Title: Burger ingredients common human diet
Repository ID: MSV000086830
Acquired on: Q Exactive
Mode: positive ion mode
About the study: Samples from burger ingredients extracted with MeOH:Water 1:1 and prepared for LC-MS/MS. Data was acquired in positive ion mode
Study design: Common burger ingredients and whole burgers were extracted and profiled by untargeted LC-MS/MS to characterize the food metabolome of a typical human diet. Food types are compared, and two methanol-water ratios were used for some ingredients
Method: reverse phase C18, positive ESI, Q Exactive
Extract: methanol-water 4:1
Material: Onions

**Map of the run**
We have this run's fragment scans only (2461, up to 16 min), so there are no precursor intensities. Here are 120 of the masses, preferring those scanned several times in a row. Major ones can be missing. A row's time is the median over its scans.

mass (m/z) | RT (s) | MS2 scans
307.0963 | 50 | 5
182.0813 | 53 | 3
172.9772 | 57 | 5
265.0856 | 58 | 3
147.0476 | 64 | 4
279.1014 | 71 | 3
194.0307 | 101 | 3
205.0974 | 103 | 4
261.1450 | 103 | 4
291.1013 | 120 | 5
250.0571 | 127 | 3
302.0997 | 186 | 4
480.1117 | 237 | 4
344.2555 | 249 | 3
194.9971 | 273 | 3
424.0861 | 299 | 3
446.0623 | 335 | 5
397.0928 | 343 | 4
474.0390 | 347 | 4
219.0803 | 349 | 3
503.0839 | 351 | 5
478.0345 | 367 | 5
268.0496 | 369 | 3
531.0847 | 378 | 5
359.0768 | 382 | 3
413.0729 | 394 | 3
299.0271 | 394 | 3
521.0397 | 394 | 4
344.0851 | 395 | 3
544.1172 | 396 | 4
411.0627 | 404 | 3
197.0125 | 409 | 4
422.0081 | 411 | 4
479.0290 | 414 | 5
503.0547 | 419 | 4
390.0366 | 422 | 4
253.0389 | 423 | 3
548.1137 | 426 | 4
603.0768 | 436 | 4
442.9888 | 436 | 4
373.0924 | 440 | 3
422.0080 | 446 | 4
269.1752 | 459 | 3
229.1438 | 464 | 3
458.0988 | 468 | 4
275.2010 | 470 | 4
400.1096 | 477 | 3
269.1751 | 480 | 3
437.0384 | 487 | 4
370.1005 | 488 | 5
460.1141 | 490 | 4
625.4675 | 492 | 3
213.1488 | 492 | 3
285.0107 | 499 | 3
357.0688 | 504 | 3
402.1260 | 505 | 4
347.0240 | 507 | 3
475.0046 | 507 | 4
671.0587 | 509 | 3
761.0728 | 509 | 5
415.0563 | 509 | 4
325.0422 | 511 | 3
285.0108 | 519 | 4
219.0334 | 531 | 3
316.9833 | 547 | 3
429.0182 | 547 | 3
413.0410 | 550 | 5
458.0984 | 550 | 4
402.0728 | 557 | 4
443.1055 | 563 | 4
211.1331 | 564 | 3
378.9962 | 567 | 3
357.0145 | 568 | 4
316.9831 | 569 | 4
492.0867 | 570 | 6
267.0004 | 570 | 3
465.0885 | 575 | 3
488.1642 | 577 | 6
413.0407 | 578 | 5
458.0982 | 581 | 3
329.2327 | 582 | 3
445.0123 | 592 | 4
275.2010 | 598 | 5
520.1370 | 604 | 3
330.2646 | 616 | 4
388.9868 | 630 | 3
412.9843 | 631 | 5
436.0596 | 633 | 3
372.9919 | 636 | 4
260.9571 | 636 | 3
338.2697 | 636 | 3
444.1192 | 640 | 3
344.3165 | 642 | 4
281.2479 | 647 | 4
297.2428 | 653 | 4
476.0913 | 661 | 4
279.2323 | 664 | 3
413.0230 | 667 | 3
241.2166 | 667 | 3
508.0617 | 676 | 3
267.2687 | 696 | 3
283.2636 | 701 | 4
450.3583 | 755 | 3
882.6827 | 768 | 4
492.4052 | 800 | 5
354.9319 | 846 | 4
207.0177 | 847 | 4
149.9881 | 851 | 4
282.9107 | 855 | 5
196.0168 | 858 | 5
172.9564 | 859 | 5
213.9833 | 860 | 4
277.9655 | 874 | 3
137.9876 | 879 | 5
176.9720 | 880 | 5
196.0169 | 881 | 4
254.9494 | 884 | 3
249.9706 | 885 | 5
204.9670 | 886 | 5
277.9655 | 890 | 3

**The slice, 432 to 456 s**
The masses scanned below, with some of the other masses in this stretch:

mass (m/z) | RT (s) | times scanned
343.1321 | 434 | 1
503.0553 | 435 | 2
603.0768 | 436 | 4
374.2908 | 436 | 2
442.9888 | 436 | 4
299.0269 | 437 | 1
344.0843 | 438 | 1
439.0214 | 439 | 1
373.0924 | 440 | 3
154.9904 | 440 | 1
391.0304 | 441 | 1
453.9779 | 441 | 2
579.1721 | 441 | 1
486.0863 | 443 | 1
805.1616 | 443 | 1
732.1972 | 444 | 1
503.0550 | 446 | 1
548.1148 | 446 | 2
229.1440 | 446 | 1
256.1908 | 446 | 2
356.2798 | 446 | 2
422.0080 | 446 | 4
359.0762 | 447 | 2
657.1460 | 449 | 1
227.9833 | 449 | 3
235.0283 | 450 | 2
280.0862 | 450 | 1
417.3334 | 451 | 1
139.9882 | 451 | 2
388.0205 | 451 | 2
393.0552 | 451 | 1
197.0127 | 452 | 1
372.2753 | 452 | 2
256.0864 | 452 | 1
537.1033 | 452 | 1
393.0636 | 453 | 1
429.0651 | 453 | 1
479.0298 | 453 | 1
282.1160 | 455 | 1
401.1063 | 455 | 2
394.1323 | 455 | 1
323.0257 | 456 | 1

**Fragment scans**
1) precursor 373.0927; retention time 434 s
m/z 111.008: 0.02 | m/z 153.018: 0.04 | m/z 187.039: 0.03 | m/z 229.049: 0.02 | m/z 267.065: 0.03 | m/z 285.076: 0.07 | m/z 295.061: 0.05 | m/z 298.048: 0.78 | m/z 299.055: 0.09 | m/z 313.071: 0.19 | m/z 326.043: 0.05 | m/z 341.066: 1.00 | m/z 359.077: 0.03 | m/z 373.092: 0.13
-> Ion C19H17O8+, likely [M+H]+ of C19H16O8; structure open.
Assigned peaks: 285.076 C16H13O5+ (loss of C3H4O3) | 295.061 C17H11O5+ (loss of C2H6O3) | 298.048 C16H10O6+• | 299.055 C16H11O6+ (loss of C3H6O2) | 313.071 C17H13O6+ (loss of C2H4O2) | 341.066 C18H13O7+ (loss of CH4O) | 373.092 C19H17O8+ (precursor)

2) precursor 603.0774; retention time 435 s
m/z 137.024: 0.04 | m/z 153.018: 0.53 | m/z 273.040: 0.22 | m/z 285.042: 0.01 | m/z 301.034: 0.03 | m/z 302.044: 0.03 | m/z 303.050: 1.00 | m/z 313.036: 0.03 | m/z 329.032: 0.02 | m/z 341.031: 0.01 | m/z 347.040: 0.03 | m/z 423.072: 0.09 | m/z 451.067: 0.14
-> Tentative composition C30H19O14+.
Assigned peaks: 137.024 C7H5O3+ | 153.018 C7H5O4+ | 273.040 C14H9O6+ | 303.050 C15H11O7+ | 423.072 C22H15O9+ | 451.067 C23H15O10+
Ranked candidates for C30H18O14 [M+H]+: O=C1c2c(O)cc(O)cc2OC2(c3ccc(O)c(O)c3)Oc3ccc(-c4oc5cc(O)cc(O)c5c(=O)c4O)cc3OC12O 43% | O=C1c2c(O)cc(O)cc2OC2(c3ccc(O)c(O)c3)Oc3cc(-c4oc5cc(O)cc(O)c5c(=O)c4O)ccc3OC12O 9% | none of these 48%

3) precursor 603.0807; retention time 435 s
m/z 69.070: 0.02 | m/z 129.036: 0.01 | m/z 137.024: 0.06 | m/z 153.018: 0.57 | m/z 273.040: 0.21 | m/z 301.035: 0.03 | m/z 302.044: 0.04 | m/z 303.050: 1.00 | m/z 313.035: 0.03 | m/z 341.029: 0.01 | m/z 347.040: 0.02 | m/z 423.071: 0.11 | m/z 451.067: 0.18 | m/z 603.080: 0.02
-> Candidate ion formulas, none certain: C27H23O14S+ 0.12.

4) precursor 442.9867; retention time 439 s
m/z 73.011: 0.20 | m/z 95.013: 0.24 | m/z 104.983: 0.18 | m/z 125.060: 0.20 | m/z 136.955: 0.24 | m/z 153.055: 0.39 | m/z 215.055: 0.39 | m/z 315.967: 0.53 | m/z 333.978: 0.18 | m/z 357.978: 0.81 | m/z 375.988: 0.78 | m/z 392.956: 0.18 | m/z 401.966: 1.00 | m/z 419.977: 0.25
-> Likely inorganic or metal-containing ion.

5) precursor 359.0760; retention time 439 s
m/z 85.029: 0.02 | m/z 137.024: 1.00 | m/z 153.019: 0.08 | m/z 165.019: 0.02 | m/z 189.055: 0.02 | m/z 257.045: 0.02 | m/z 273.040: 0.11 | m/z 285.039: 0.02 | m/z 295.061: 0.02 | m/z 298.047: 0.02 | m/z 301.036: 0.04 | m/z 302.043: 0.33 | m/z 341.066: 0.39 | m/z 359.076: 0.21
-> Composition C18H15O8+; not identified further.
Assigned peaks: 137.024 C7H5O3+ | 153.019 C7H5O4+ | 273.040 C14H9O6+ (loss of C4H6O2) | 302.043 C15H10O7+• | 341.066 C18H13O7+ (loss of H2O) | 359.076 C18H15O8+ (precursor)

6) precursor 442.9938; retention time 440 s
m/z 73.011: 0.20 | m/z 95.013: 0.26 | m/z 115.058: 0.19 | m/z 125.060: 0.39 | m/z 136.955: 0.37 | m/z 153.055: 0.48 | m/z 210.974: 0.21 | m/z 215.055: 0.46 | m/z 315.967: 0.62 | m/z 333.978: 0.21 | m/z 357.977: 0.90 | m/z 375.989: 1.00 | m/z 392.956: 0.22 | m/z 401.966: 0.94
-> Likely inorganic or metal-containing ion.

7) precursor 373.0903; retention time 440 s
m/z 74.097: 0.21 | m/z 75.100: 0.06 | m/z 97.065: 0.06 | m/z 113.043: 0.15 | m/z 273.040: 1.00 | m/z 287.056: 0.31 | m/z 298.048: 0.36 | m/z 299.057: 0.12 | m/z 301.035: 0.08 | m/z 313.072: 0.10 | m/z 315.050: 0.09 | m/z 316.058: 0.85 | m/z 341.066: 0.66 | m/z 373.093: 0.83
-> By mass alone: 97.065 C6H9O+, 74.097 C4H12N+.

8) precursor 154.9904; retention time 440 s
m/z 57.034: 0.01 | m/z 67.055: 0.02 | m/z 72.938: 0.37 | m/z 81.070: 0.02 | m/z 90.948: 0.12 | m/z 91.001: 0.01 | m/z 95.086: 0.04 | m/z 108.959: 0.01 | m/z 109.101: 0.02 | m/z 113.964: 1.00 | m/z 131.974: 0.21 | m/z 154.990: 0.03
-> Likely inorganic or metal-containing ion.

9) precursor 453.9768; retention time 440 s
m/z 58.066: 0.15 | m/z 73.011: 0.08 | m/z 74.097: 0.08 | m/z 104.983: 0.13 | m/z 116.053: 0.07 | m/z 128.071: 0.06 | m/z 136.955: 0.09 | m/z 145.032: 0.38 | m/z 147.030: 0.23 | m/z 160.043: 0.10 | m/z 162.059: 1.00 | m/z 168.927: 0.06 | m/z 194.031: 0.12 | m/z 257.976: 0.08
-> By mass alone: 128.071 C6H10NO2+, 74.097 C4H12N+, 58.066 C3H8N+.

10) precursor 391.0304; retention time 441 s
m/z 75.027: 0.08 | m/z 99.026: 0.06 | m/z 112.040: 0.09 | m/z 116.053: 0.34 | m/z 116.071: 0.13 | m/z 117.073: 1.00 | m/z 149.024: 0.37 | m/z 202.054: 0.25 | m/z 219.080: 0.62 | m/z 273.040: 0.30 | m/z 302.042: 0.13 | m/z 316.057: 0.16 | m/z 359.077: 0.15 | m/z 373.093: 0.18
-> By mass alone: 116.071 C5H10NO2+, 112.040 C5H6NO2+.

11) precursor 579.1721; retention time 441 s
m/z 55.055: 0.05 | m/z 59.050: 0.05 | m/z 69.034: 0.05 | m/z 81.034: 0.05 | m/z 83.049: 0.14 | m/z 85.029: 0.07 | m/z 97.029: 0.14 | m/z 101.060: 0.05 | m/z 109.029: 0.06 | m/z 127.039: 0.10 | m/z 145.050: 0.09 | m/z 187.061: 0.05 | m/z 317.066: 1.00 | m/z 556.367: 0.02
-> Ion C27H31O14+, likely [M+H]+ of C27H30O14; structure open.
Assigned peaks: 55.055 C4H7+ | 59.050 C3H7O+ | 69.034 C4H5O+ | 81.034 C5H5O+ | 83.049 C5H7O+ | 85.029 C4H5O2+ | 97.029 C5H5O2+ | 101.060 C5H9O2+ | 109.029 C6H5O2+ | 127.039 C6H7O3+ | 145.050 C6H9O4+ | 187.061 C8H11O5+ | 317.066 C16H13O7+

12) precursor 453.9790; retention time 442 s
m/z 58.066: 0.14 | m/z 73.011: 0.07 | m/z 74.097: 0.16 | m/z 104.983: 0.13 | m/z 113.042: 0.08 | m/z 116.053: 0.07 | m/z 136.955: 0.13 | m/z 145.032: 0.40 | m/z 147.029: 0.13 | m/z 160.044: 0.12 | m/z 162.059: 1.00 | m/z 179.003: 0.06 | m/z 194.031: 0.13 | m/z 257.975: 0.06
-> By mass alone: 74.097 C4H12N+, 58.066 C3H8N+.

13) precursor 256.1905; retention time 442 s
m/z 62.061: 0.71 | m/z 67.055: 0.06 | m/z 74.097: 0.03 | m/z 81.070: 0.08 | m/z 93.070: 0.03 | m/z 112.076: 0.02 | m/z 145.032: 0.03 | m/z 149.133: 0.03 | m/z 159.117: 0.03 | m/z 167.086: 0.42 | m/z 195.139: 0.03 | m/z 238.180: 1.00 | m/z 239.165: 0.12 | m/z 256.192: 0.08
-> Tentatively the lipid NAE 12:2;O (C14H25NO3, [M+H]+).
Assigned peaks: 62.061 C2H8NO+ | 67.055 C5H7+ | 81.070 C6H9+ | 238.180 C14H24NO2+ (loss of H2O) | 239.165 C14H23O3+ (loss of NH3) | 256.192 C14H26NO3+ (precursor)

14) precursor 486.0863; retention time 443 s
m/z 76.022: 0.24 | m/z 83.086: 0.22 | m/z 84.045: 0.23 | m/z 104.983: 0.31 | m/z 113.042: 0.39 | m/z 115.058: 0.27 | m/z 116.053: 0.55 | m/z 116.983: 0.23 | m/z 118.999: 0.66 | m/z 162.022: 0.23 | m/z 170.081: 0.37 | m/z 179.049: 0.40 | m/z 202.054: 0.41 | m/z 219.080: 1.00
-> By mass alone: 170.081 C8H12NO3+, 84.045 C4H6NO+, 83.086 C6H11+. Possible markers: 84.045 (glutamate or glutamine fragment).

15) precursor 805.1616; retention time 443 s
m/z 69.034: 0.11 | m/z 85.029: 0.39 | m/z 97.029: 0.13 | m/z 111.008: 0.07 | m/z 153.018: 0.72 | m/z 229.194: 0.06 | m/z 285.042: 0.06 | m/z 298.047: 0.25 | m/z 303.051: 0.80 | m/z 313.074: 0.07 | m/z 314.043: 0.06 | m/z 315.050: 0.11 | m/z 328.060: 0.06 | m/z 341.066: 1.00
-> By mass alone: 111.008 C5H3O3+, 97.029 C5H5O2+, 85.029 C4H5O2+, 69.034 C4H5O+.

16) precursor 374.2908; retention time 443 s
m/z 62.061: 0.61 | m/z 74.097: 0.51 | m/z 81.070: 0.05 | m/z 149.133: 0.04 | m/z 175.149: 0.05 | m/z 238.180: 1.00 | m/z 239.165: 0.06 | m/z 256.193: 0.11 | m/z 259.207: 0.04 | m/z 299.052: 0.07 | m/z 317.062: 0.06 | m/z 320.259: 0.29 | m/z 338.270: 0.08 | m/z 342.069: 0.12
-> Composition C20H40NO5+; not identified further. Class: Organonitrogen compounds.
Assigned peaks: 62.061 C2H8NO+ | 74.097 C4H12N+ | 81.070 C6H9+ | 149.133 C11H17+ | 175.149 C13H19+ | 320.259 C20H34NO2+ (loss of 3 H2O) | 338.270 C20H36NO3+ (loss of 2 H2O)

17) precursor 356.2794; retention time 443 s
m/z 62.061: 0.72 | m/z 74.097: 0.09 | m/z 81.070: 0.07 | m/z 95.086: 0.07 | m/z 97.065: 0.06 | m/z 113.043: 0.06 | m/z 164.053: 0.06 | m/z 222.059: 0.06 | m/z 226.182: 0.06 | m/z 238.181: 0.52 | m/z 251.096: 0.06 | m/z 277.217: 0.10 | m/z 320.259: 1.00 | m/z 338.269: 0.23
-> Ion C20H38NO4+, likely [M+H]+ of C20H37NO4; structure open.
Assigned peaks: 62.061 C2H8NO+ | 74.097 C4H12N+ | 81.070 C6H9+ | 95.086 C7H11+ | 97.065 C6H9O+ | 238.181 C14H24NO2+ | 277.217 C18H29O2+ | 320.259 C20H34NO2+ (loss of 2 H2O) | 338.269 C20H36NO3+ (loss of H2O)

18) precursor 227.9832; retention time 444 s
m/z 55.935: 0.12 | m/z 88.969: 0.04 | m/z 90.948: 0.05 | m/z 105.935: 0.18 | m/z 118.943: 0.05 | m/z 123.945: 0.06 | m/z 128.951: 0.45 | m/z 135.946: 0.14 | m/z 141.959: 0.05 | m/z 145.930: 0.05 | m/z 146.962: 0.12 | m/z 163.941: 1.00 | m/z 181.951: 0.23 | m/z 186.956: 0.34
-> Likely inorganic or metal-containing ion.

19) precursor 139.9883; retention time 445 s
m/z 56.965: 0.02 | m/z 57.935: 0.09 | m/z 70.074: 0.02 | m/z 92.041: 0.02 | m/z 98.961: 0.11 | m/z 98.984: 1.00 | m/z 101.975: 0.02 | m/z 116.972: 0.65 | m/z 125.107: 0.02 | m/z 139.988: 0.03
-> Likely inorganic or metal-containing ion.

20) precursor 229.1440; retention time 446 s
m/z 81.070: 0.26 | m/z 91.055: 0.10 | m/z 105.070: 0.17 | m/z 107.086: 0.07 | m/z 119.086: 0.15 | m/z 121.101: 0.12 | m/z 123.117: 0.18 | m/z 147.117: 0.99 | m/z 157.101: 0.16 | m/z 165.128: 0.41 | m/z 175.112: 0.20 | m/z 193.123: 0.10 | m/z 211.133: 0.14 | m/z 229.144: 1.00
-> [M+H]+ of C12H20O4. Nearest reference: FA 12:2;O2; the fit is partial. The places of the oxygens and of any double bond are not determined. Belongs to fatty acid.
Assigned peaks: 81.070 C6H9+ | 91.055 C7H7+ | 105.070 C8H9+ | 107.086 C8H11+ | 119.086 C9H11+ | 121.101 C9H13+ | 123.117 C9H15+ | 147.117 C11H15+ | 157.101 C12H13+ | 165.128 C11H17O+ (loss of CH2O2 + H2O) | 175.112 C12H15O+ (loss of 3 H2O) | 193.123 C12H17O2+ (loss of 2 H2O) | 229.144 C12H21O4+ (precursor)

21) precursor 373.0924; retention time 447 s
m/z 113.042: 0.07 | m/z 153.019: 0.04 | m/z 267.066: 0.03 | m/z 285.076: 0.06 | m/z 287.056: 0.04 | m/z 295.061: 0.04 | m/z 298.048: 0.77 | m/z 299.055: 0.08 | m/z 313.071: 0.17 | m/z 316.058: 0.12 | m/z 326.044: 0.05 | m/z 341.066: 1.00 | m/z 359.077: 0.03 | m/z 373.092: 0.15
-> Ion C19H17O8+, likely [M+H]+ of C19H16O8; structure open.
Assigned peaks: 285.076 C16H13O5+ (loss of C3H4O3) | 298.048 C16H10O6+• | 299.055 C16H11O6+ (loss of C3H6O2) | 313.071 C17H13O6+ (loss of C2H4O2) | 316.058 C16H12O7+• | 341.066 C18H13O7+ (loss of CH4O) | 373.092 C19H17O8+ (precursor)

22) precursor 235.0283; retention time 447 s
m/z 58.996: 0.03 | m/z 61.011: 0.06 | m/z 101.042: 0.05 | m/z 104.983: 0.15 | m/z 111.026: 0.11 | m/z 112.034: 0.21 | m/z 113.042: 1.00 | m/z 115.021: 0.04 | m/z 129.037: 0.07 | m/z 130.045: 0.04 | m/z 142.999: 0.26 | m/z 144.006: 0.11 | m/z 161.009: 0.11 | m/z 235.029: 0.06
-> Composition C9H15OS3+; not identified further.
Assigned peaks: 61.011 C2H5S+ | 101.042 C5H9S+ | 104.983 C3H5S2+ | 111.026 C6H7S+ | 113.042 C6H9S+ | 129.037 C6H9OS+ | 142.999 C6H7S2+ (loss of C3H8OS) | 161.009 C6H9OS2+ (loss of C3H6S) | 235.029 C9H15OS3+ (precursor)

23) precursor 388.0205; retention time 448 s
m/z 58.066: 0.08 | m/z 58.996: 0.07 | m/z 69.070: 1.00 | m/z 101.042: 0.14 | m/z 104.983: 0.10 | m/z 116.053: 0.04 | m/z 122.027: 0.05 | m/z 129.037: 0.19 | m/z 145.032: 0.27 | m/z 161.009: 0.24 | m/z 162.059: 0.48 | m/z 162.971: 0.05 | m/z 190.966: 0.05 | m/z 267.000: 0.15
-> By mass alone: 69.070 C5H9+, 58.066 C3H8N+.

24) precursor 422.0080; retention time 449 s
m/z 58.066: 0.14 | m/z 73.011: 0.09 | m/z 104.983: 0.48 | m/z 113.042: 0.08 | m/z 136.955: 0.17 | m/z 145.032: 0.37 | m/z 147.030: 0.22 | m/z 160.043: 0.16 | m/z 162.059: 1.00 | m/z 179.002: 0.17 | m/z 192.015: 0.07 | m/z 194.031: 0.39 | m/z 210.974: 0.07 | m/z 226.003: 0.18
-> By mass alone: 58.066 C3H8N+.

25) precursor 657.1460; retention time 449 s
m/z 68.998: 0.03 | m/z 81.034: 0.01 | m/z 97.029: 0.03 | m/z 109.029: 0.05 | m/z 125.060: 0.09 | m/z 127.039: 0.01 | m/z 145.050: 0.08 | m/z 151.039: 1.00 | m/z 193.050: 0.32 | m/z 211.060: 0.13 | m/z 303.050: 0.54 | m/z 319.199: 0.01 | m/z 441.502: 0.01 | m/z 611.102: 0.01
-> Composition C31H29O16+; not identified further. Class: Flavonoids.
Assigned peaks: 109.029 C6H5O2+ | 125.060 C7H9O2+ | 145.050 C6H9O4+ | 151.039 C8H7O3+ | 193.050 C10H9O4+ | 211.060 C10H11O5+ | 303.050 C15H11O7+

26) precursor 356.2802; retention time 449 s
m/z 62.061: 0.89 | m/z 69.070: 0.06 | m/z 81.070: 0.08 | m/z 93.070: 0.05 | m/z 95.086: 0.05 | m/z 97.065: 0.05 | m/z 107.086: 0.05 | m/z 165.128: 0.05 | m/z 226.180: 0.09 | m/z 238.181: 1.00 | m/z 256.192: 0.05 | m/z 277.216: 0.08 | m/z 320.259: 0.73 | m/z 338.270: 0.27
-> Ion C20H38NO4+, likely [M+H]+ of C20H37NO4; structure open. Class: Organonitrogen compounds.
Assigned peaks: 62.061 C2H8NO+ | 69.070 C5H9+ | 81.070 C6H9+ | 93.070 C7H9+ | 95.086 C7H11+ | 97.065 C6H9O+ | 107.086 C8H11+ | 165.128 C11H17O+ | 226.180 C13H24NO2+ | 238.181 C14H24NO2+ | 256.192 C14H26NO3+ | 277.216 C18H29O2+ | 320.259 C20H34NO2+ (loss of 2 H2O) | 338.270 C20H36NO3+ (loss of H2O)

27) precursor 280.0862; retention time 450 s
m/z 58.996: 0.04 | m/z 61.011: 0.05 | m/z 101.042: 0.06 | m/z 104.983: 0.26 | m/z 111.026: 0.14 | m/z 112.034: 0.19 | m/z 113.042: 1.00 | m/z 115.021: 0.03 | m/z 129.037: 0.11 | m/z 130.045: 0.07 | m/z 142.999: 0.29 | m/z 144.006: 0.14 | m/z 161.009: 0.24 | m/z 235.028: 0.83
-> Precursor loses C2H7N to 235.028.

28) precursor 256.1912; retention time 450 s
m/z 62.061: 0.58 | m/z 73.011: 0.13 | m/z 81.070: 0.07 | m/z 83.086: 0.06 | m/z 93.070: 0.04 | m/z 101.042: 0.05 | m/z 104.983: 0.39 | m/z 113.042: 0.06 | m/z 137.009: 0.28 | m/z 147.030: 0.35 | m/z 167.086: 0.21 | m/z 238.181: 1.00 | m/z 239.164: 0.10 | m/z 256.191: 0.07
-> Precursor loses NH3 to 239.164, H2O to 238.181. By mass alone: 83.086 C6H11+, 81.070 C6H9+, 62.061 C2H8NO+.

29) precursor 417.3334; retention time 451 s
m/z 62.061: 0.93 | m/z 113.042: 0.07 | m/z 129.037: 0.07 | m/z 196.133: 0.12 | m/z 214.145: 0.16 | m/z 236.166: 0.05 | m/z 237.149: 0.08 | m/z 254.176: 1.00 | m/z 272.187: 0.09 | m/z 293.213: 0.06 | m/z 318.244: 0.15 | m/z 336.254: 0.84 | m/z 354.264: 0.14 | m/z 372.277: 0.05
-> By mass alone: 62.061 C2H8NO+. Candidate ion formulas, none certain: C22H45N2O5+ 0.39.

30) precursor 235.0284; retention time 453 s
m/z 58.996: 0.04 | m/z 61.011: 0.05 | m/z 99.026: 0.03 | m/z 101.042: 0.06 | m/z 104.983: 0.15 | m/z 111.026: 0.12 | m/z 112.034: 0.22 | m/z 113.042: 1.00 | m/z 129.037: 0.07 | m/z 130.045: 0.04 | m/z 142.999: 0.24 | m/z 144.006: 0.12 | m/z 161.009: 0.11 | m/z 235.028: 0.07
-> Composition C9H15OS3+; not identified further.
Assigned peaks: 58.996 C2H3S+ | 61.011 C2H5S+ | 101.042 C5H9S+ | 104.983 C3H5S2+ | 111.026 C6H7S+ | 113.042 C6H9S+ | 129.037 C6H9OS+ | 142.999 C6H7S2+ (loss of C3H8OS) | 161.009 C6H9OS2+ (loss of C3H6S) | 235.028 C9H15OS3+ (precursor)

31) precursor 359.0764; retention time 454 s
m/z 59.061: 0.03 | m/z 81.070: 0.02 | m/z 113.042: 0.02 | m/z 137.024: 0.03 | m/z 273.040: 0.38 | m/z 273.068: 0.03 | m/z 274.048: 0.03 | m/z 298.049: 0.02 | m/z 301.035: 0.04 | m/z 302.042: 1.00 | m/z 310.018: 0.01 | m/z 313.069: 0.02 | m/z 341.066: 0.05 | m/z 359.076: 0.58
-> Ion C18H15O8+, likely [M+H]+ of C18H14O8; structure open. Class: Flavonoids.
Assigned peaks: 273.040 C14H9O6+ (loss of C4H6O2) | 302.042 C15H10O7+• | 341.066 C18H13O7+ (loss of H2O) | 359.076 C18H15O8+ (precursor)
Ranked candidates for C18H14O8 [M+H]+: COc1c(O)cc2oc(-c3ccc(O)cc3)c(OC(C)=O)c(=O)c2c1O 6% | COc1c(-c2ccc(OC(C)=O)c(O)c2)oc2cc(O)cc(O)c2c1=O (in silico) 4% | COc1c(-c2ccc(O)c(O)c2)oc2cc(OC(C)=O)cc(O)c2c1=O (in silico) 3% | COc1c(-c2ccc(O)c(OC(C)=O)c2)oc2cc(O)cc(O)c2c1=O (in silico) 3% | none of these 84%

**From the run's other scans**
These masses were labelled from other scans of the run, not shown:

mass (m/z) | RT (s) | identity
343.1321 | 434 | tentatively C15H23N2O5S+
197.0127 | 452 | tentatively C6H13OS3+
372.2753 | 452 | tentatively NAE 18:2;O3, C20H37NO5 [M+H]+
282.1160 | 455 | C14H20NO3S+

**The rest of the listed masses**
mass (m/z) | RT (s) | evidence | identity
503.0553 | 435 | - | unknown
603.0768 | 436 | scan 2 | tentatively C30H19O14+
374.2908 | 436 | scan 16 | C20H40NO5+
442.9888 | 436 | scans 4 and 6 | probably an inorganic or metal-containing ion
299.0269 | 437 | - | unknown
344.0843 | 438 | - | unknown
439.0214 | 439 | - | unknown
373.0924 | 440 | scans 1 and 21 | probably C19H16O8 [M+H]+
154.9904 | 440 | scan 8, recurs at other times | probably an inorganic or metal-containing ion (perhaps background, or a peak's tail)
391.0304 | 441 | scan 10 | unknown
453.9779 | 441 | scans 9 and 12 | unknown
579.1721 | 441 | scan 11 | probably C27H30O14 [M+H]+
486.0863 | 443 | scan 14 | unknown
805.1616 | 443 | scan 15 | unknown
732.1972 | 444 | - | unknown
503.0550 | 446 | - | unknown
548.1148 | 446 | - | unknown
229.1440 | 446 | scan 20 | tentatively FA 12:2;O2 or an isomer, C12H20O4 [M+H]+
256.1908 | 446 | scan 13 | tentatively NAE 12:2;O, C14H25NO3 [M+H]+
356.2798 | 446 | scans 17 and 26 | probably C20H37NO4 [M+H]+
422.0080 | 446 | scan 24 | unknown
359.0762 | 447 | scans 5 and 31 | probably C18H14O8 [M+H]+
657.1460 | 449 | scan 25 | C31H29O16+
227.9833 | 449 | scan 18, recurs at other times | probably an inorganic or metal-containing ion (perhaps background, or a peak's tail)
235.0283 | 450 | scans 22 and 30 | C9H15OS3+
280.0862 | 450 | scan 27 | unknown
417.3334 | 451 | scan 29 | unknown
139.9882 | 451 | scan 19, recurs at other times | probably an inorganic or metal-containing ion (perhaps background, or a peak's tail)
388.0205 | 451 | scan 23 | unknown
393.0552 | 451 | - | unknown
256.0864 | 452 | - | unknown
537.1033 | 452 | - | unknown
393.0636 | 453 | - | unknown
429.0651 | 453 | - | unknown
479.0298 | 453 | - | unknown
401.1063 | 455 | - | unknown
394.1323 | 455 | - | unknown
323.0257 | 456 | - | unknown